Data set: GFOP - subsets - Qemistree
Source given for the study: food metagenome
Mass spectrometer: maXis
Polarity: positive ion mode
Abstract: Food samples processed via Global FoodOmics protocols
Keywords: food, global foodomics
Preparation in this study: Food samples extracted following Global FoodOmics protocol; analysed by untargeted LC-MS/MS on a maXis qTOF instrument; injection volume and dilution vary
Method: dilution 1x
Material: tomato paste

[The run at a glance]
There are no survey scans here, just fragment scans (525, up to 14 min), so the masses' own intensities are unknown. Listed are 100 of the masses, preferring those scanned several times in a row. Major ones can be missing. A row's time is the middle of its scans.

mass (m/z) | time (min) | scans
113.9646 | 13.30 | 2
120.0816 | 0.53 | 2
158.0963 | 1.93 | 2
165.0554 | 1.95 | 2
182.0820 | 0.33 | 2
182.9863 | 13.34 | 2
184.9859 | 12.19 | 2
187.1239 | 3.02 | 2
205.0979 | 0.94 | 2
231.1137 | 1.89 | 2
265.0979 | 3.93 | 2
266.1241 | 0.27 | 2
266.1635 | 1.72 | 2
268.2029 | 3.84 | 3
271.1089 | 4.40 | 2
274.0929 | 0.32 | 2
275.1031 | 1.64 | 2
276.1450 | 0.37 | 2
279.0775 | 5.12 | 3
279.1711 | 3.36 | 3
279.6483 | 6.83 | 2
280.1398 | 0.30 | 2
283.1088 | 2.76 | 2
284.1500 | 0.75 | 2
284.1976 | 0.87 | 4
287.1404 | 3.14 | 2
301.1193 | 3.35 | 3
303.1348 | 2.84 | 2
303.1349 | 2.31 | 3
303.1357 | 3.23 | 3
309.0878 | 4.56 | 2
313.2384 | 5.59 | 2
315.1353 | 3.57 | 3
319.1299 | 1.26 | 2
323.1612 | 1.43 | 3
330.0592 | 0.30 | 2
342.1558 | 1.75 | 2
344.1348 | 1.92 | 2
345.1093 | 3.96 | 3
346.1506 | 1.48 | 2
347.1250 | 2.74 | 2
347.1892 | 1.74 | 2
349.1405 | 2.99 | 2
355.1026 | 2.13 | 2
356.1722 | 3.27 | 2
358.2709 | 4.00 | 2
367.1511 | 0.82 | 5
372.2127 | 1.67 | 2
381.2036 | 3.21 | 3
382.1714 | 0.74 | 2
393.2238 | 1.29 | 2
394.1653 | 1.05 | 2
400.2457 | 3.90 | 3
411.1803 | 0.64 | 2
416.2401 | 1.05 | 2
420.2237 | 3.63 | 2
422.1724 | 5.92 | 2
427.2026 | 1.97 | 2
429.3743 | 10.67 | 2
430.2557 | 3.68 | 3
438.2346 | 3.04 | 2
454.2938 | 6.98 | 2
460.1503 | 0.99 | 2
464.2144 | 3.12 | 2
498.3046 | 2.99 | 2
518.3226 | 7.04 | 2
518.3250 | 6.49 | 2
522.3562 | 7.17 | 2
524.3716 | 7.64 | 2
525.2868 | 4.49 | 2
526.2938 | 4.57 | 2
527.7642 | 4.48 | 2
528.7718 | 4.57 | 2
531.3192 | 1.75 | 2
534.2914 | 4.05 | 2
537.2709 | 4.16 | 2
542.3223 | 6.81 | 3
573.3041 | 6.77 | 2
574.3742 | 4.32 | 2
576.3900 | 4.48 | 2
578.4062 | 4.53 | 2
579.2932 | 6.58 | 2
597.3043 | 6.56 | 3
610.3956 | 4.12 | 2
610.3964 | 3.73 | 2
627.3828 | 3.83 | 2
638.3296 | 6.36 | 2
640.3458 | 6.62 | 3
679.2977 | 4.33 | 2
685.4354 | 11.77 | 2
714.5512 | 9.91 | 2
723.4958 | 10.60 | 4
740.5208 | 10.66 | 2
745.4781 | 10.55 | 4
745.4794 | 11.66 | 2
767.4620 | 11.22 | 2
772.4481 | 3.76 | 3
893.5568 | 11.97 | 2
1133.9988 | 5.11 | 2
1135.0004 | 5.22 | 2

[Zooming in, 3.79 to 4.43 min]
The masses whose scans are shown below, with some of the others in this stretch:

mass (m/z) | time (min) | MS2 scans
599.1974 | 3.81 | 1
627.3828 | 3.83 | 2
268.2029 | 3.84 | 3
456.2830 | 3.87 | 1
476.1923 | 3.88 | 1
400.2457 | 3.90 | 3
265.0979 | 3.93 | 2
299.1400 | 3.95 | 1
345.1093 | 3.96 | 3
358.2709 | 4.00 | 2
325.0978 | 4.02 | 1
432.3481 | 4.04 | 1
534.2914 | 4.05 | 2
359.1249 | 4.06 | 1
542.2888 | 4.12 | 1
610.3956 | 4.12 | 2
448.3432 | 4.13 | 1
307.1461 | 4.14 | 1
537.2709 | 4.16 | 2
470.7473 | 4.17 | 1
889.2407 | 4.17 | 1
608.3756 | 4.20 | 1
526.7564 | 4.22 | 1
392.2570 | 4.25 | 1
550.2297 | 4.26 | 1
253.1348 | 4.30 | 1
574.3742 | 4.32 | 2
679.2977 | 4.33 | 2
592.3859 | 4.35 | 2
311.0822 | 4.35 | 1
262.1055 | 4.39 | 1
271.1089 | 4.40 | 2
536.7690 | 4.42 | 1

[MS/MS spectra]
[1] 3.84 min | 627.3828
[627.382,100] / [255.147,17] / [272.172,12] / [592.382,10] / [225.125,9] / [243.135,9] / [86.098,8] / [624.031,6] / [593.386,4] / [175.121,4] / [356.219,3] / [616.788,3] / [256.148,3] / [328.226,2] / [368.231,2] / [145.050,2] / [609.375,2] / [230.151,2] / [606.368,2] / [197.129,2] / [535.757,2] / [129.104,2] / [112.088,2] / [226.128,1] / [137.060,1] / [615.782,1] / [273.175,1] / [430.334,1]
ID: Likely formula C28H50N8O8 ([M+H]+, ion C28H51N8O8+).
Peaks: 86.098 = C5H12N+ | 112.088 = C5H10N3+ | 129.104 = C6H13N2O+ | 137.060 = C8H9O2+ | 145.050 = C6H9O4+ | 197.129 = C10H17N2O2+ | 225.125 = C11H17N2O3+ | 230.151 = C10H20N3O3+ | 243.135 = C11H19N2O4+ | 272.172 = C9H20N8O2+• | 356.219 = C17H30N3O5+ | 609.375 = C28H49N8O7+ loss of H2O | 627.382 = C28H51N8O8+ (precursor)

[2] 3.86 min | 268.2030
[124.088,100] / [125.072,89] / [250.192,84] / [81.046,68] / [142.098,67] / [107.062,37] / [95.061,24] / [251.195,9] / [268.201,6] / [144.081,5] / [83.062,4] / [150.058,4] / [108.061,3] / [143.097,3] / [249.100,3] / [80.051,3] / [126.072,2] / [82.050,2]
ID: [M+H]+ of C14H25N3O2; best candidate, uncertain: CCCCCCCC(=O)NC(CO)Cc1cnc[nH]1.
Candidates for C14H25N3O2 [M+H]+, with the chance of each: CCCCCCCC(=O)NC(CO)Cc1cnc[nH]1: 0.64 | none of these: 0.36
Peaks: 81.046 = C4H5N2+ loss of C10H21NO2 | 95.061 = C5H7N2+ loss of C9H19NO2 | 107.062 = C6H7N2+ loss of C8H19NO2 | 124.088 = C6H10N3+ loss of C8H16O2 | 125.072 = C6H9N2O+ loss of C8H17NO | 142.098 = C6H12N3O+ loss of C8H14O | 144.081 = C10H10N+ | 250.192 = C14H24N3O+ loss of H2O | 268.201 = C14H26N3O2+ (precursor)

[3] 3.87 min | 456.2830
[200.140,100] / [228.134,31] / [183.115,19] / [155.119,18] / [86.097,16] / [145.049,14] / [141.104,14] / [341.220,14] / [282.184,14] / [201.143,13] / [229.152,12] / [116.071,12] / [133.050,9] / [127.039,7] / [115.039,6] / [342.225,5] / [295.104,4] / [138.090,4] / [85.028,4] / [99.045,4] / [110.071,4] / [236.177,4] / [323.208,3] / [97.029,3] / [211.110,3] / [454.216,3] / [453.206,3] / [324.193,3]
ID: Likely formula C21H37N5O6 ([M+H]+, ion C21H38N5O6+).
Candidates for C21H37N5O6 [M+H]+, with the chance of each: CC(C)CC(NC(=O)C(N)CC(N)=O)C(=O)NC(CC(C)C)C(=O)N1CCCC1C(=O)O (in silico): 0.05 | CCC(C)C(NC(=O)C(N)CC(N)=O)C(=O)NC(CC(C)C)C(=O)N1CCCC1C(=O)O (in silico): 0.04 | CCC(C)C(NC(=O)C(CC(C)C)NC(=O)C(N)CC(N)=O)C(=O)N1CCCC1C(=O)O (in silico): 0.03 | none of these: 0.88
Peaks: 85.028 = C4H5O2+ | 86.097 = C5H12N+ | 116.071 = C5H10NO2+ | 133.050 = C5H9O4+ | 155.119 = C8H15N2O+ | 183.115 = C9H15N2O2+ | 200.140 = C9H18N3O2+ | 282.184 = C14H24N3O3+ loss of C7H14N2O3 | 341.220 = C16H29N4O4+ loss of C5H9NO2

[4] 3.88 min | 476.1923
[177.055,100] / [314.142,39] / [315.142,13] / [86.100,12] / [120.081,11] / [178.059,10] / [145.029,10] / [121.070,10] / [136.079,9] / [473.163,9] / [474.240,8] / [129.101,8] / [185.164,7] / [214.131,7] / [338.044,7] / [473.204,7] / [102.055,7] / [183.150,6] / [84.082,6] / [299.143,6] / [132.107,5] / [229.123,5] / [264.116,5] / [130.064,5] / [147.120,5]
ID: Neutral losses: C6H10O5 to 314.142. Low-mass fragments fit 120.081 C8H10N+, 102.055 C4H8NO2+, 84.082 C5H10N+. Formula: undetermined. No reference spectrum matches.

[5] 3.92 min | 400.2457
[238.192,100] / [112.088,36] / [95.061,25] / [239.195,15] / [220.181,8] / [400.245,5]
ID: Likely formula C19H33N3O6 ([M+H]+, ion C19H34N3O6+).
Candidates for C19H33N3O6 [M+H]+, with the chance of each: CCCCCCCC(=O)NCCc1cncn1C1OC(CO)C(O)C(O)C1O (in silico): 0.18 | none of these: 0.82
Peaks: 95.061 = C5H7N2+ | 112.088 = C5H10N3+ | 220.181 = C13H22N3+ loss of C6H12O6 | 238.192 = C13H24N3O+ loss of C6H10O5 | 400.245 = C19H34N3O6+ (precursor)

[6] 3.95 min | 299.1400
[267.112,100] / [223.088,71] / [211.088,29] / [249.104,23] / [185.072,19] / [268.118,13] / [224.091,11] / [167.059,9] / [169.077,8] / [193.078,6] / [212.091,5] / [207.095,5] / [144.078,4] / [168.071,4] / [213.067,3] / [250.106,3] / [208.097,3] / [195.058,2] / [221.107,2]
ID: Likely formula C17H18N2O3 ([M+H]+, ion C17H19N2O3+).
Peaks: 169.077 = C11H9N2+ loss of C6H10O3 | 185.072 = C11H9N2O+ loss of C6H10O2 | 193.078 = C13H9N2+ loss of C4H10O3 | 211.088 = C13H11N2O+ loss of C4H8O2 | 223.088 = C14H11N2O+ loss of C3H8O2 | 249.104 = C16H13N2O+

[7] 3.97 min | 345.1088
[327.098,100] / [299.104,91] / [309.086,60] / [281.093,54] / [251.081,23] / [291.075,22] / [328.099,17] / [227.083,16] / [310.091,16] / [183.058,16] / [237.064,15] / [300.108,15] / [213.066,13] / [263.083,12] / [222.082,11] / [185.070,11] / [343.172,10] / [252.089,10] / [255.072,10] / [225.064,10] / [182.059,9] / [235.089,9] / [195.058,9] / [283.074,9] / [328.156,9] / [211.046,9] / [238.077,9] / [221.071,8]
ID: Likely formula C17H16N2O6 ([M+H]+, ion C17H17N2O6+).
Peaks: 185.070 = C8H11NO4+• | 213.066 = C12H9N2O2+ loss of C5H8O4 | 221.071 = C14H9N2O+ loss of C3H8O5 | 225.064 = C10H11NO5+• | 227.083 = C13H11N2O2+ loss of C4H6O4 | 235.089 = C15H11N2O+ loss of C2H6O5 | 237.064 = C11H11NO5+• | 251.081 = C12H13NO5+• | 252.089 = C12H14NO5+ loss of C5H3NO | 263.083 = C16H11N2O2+ | 281.093 = C16H13N2O3+ loss of CH2O2 + H2O | 283.074 = C15H11N2O4+ loss of C2H6O2 | 291.075 = C14H13NO6+• | 299.104 = C16H15N2O4+ loss of CH2O2 | 327.098 = C17H15N2O5+ loss of H2O

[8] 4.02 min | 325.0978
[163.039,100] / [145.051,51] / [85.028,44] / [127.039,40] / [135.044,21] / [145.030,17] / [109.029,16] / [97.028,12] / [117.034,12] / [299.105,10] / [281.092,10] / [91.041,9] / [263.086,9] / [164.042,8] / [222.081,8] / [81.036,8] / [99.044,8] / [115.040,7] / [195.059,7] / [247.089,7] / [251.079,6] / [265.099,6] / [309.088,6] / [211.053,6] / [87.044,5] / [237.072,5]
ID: Low-mass fragments fit 115.040 C5H7O3+, 87.044 C4H7O2+, 85.028 C4H5O2+. Formula candidates: C13H17N4O4S+, score 0.14. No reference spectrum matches.

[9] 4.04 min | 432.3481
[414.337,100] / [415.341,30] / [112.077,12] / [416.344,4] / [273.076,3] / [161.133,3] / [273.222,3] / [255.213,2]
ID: Tentatively CC1CNC2C(C)C3C(CC4C5CCC6CC(O)CCC6(C)C5CCC43C)OC2(O)C1 or a related isomer (C27H45NO3, [M+H]+).
Candidates for C27H45NO3 [M+H]+, with the chance of each: CC1CNC2C(C)C3C(CC4C5CCC6CC(O)CCC6(C)C5CCC43C)OC2(O)C1: 0.35 | CC1CNC2(CC1O)OC1CC3C4CCC5CC(O)CCC5(C)C4CCC3(C)C1C2C: 0.06 | Peimine, CC1CCC2N(C1)CC1C3CC4C(CC(O)C5CC(O)CCC54C)C3CCC1C2(C)O: 0.03 | none of these: 0.56
Peaks: 112.077 = C6H10NO+ | 414.337 = C27H44NO2+ loss of H2O

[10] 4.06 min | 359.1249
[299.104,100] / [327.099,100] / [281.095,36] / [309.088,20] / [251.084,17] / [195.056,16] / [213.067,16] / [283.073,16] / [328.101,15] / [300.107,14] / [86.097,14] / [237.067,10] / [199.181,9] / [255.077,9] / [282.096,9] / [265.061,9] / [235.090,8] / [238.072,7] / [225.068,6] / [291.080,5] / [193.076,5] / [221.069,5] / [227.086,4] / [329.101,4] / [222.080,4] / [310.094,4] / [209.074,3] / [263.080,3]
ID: Likely formula C18H18N2O6 ([M+H]+, ion C18H19N2O6+).
Peaks: 86.097 = C5H12N+ | 195.056 = C12H7N2O+ loss of C6H12O5 | 213.067 = C12H9N2O2+ loss of C6H10O4 | 225.068 = C13H9N2O2+ loss of C5H10O4 | 237.067 = C14H9N2O2+ loss of C4H10O4 | 238.072 = C11H12NO5+ loss of C7H7NO | 251.084 = C15H11N2O2+ loss of C3H8O4 | 255.077 = C14H11N2O3+ loss of C4H8O3 | 281.095 = C16H13N2O3+ loss of C2H6O3 | 283.073 = C15H11N2O4+ loss of C3H8O2 | 299.104 = C16H15N2O4+ loss of C2H4O2 | 309.088 = C17H13N2O4+ | 327.099 = C17H15N2O5+ loss of CH4O

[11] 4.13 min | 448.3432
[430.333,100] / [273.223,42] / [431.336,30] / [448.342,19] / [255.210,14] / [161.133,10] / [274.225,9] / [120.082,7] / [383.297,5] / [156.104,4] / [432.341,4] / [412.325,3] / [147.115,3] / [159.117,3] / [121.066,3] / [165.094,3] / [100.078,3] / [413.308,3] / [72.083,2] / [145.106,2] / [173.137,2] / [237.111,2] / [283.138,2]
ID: Composition C27H46NO4+; not identified further.
Peaks: 120.082 = C8H10N+ | 161.133 = C12H17+ | 273.223 = C19H29O+ loss of C8H17NO3 | 383.297 = C26H39O2+ | 430.333 = C27H44NO3+ loss of H2O | 448.342 = C27H46NO4+ (precursor)

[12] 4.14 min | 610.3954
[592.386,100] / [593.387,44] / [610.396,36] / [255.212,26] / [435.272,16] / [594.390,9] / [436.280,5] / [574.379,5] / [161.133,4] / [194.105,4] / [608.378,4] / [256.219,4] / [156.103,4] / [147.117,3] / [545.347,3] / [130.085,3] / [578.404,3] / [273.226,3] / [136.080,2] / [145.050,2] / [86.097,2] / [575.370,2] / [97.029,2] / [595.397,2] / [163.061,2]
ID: Likely formula C33H55NO9 ([M+H]+, ion C33H56NO9+).
Candidates for C33H55NO9 [M+H]+, with the chance of each: CC1C2C(CC3C4CCC5CC(OC6OC(CO)C(O)C(O)C6O)CCC5(C)C4CCC32C)OC12NCC(CO)CC2O (in silico): 0.18 | none of these: 0.82
Peaks: 161.133 = C12H17+ | 194.105 = C7H16NO5+ | 255.212 = C19H27+ | 574.379 = C33H52NO7+ loss of 2 H2O | 592.386 = C33H54NO8+ loss of H2O | 610.396 = C33H56NO9+ (precursor)

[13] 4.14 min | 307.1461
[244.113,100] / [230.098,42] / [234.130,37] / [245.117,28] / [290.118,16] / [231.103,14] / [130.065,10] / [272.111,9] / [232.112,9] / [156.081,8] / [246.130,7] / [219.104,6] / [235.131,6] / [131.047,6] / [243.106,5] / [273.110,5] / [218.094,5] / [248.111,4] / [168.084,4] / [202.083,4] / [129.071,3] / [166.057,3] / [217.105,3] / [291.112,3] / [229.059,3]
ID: [M+H]+ of C19H18N2O2; best candidate, uncertain: O=C(O)C1Cc2c([nH]c3ccccc23)C(Cc2ccccc2)N1.
Candidates for C19H18N2O2 [M+H]+, with the chance of each: O=C(O)C1Cc2c([nH]c3ccccc23)C(Cc2ccccc2)N1: 0.67 | none of these: 0.33
Peaks: 130.065 = C9H8N+ loss of C10H11NO2 | 156.081 = C11H10N+ loss of C8H9NO2 | 230.098 = C17H12N+ loss of C2H7NO2 | 232.112 = C17H14N+ loss of C2H5NO2 | 234.130 = C17H16N+ loss of C2H3NO2 | 244.113 = C18H14N+ loss of CH5NO2 | 246.130 = C18H16N+ loss of CH3NO2

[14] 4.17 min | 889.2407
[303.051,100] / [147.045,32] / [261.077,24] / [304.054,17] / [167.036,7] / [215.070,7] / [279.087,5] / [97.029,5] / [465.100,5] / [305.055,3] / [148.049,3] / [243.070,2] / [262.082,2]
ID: Composition C41H45O22+; not identified further.
Peaks: 97.029 = C5H5O2+ | 147.045 = C9H7O2+ | 167.036 = C8H7O4+ | 261.077 = C14H13O5+ | 279.087 = C14H15O6+ | 303.051 = C15H11O7+ | 465.100 = C28H17O7+

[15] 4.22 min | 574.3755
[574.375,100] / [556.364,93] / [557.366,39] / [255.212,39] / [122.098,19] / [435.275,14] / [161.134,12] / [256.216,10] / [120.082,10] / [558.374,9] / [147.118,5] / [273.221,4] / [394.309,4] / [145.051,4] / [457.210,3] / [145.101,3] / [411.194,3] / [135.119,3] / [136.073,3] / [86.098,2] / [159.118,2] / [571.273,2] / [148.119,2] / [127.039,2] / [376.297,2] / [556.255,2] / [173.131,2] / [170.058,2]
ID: Low-mass fragments fit 161.134 C12H17+, 147.118 C11H15+, 122.098 C8H12N+, 120.082 C8H10N+. Formula: undetermined. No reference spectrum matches.

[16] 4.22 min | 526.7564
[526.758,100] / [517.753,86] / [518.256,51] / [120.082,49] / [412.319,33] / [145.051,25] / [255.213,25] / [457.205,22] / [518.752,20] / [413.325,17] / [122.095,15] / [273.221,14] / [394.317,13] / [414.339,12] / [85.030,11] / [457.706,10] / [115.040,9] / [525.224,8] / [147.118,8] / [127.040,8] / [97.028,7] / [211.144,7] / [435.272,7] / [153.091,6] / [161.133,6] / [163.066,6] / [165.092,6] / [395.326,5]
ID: Low-mass fragments fit 161.133 C12H17+, 147.118 C11H15+, 127.040 C6H7O3+, 120.082 C8H10N+, 115.040 C5H7O3+, 85.030 C4H5O2+. Possible markers: 120.082 (phenylalanine immonium). Formula: undetermined. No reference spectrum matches.

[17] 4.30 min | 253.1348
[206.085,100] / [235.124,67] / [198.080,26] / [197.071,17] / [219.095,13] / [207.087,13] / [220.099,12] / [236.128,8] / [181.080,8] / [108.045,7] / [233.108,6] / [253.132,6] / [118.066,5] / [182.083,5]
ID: Likely formula C16H16N2O ([M+H]+, ion C16H17N2O+).
Peaks: 108.045 = C6H6NO+ loss of C10H11N | 118.066 = C8H8N+ loss of C8H9NO | 197.071 = C12H9N2O+ loss of C4H8 | 198.080 = C12H10N2O+• | 206.085 = C14H10N2+• | 235.124 = C16H15N2+ loss of H2O

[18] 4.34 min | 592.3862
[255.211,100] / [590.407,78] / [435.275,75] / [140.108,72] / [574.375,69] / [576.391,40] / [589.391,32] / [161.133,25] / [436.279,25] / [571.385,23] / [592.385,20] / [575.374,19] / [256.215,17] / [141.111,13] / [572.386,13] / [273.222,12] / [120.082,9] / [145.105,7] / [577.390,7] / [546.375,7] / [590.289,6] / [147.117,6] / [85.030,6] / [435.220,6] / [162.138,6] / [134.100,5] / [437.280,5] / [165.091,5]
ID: Likely formula C33H53NO8 ([M+H]+, ion C33H54NO8+). Likely class: Steroids and steroid derivatives.
Candidates for C33H53NO8 [M+H]+, with the chance of each: CC1CNC2(OC3CC4C5CCC6CC(OC7OC(CO)C(O)C(O)C7O)CCC6(C)C5CCC4(C)C3C2C)C(=O)C1 (in silico): 0.11 | CC1CN=C(C(C)C2CCC3C4CC(O)C5CC(OC6OC(CO)C(O)C(O)C6O)CCC5(C)C4CCC23C)CC1=O (in silico): 0.04 | none of these: 0.85
Peaks: 85.030 = C4H5O2+ | 120.082 = C8H10N+ | 140.108 = C8H14NO+ | 147.117 = C11H15+ | 161.133 = C12H17+ | 165.091 = C10H13O2+ | 255.211 = C19H27+ | 273.222 = C19H29O+ | 435.275 = C25H39O6+ loss of C8H15NO2 | 574.375 = C33H52NO7+ loss of H2O | 592.385 = C33H54NO8+ (precursor)

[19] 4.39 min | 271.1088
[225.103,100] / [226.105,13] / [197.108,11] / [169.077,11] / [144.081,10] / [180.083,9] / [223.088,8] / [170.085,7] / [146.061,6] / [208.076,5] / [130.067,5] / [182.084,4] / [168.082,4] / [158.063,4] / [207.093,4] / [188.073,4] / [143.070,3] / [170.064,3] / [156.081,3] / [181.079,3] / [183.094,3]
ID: Likely formula C15H14N2O3 ([M+H]+, ion C15H15N2O3+).
Candidates for C15H14N2O3 [M+H]+, with the chance of each: Cuscutamine, O=C(O)C1Cc2c([nH]c3ccccc23)C2CCC(=O)N12: 0.33 | O=C(O)C1c2[nH]c3ccccc3c2C2CCCN1C2=O: 0.06 | none of these: 0.61
Peaks: 130.067 = C9H8N+ loss of C6H7NO3 | 144.081 = C10H10N+ loss of C5H5NO3 | 146.061 = C9H8NO+ loss of C6H7NO2 | 168.082 = C12H10N+ loss of C3H5NO3 | 169.077 = C11H9N2+ loss of C4H6O3 | 180.083 = C13H10N+ loss of C2H5NO3 | 197.108 = C13H13N2+ loss of C2H2O3 | 207.093 = C14H11N2+ loss of CH2O2 + H2O | 208.076 = C14H10NO+ loss of CH5NO2 | 223.088 = C14H11N2O+ loss of CH4O2 | 225.103 = C14H13N2O+ loss of CH2O2

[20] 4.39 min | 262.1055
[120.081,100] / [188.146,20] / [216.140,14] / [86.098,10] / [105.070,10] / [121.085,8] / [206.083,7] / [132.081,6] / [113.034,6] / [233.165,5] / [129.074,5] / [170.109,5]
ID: Low-mass fragments fit 132.081 C9H10N+, 120.081 C8H10N+. Possible markers: 120.081 (phenylalanine immonium). Formula: undetermined. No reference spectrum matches.

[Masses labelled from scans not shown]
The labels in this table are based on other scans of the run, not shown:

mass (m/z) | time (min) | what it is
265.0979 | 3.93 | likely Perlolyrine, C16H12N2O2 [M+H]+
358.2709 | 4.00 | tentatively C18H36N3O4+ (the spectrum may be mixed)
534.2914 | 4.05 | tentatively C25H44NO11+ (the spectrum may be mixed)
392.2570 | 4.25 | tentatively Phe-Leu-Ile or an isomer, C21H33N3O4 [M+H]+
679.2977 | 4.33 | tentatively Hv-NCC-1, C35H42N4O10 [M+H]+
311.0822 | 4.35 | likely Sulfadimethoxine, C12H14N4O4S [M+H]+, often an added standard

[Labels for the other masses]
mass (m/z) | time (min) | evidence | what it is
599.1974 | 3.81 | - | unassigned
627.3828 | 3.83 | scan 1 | probably C28H50N8O8 [M+H]+
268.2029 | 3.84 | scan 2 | tentatively CCCCCCCC(=O)NC(CO)Cc1cnc[nH]1, C14H25N3O2 [M+H]+
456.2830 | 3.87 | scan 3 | probably C21H37N5O6 [M+H]+
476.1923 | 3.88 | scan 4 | unassigned
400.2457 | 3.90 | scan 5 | probably C19H33N3O6 [M+H]+
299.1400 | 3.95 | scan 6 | probably C17H18N2O3 [M+H]+
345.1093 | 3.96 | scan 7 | probably C17H16N2O6 [M+H]+
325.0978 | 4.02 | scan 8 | unassigned
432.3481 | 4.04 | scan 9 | tentatively CC1CNC2C(C)C3C(CC4C5CCC6CC(O)CCC6(C)C5CCC43C)OC2(O)C1 or an isomer, C27H45NO3 [M+H]+
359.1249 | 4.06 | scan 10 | probably C18H18N2O6 [M+H]+
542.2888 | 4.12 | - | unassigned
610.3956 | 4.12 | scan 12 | probably C33H55NO9 [M+H]+
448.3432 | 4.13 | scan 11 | C27H46NO4+
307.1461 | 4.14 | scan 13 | tentatively O=C(O)C1Cc2c([nH]c3ccccc23)C(Cc2ccccc2)N1, C19H18N2O2 [M+H]+
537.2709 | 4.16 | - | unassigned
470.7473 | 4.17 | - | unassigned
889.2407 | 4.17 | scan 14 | C41H45O22+
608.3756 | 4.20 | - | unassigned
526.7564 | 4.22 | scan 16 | unassigned
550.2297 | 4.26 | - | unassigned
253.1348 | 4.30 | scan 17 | probably C16H16N2O [M+H]+
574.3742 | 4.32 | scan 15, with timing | probably [M+H-H2O]+ of the molecule that gives 592.3859 (C33H53NO8)
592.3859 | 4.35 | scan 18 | probably C33H53NO8 [M+H]+
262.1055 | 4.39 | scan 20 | unassigned
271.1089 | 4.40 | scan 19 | probably C15H14N2O3 [M+H]+
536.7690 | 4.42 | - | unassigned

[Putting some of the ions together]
- At 4.35 min, 2 masses probably come from one molecule, C33H53NO8: 592.3859 [M+H]+ and 574.3742 [M+H-H2O]+.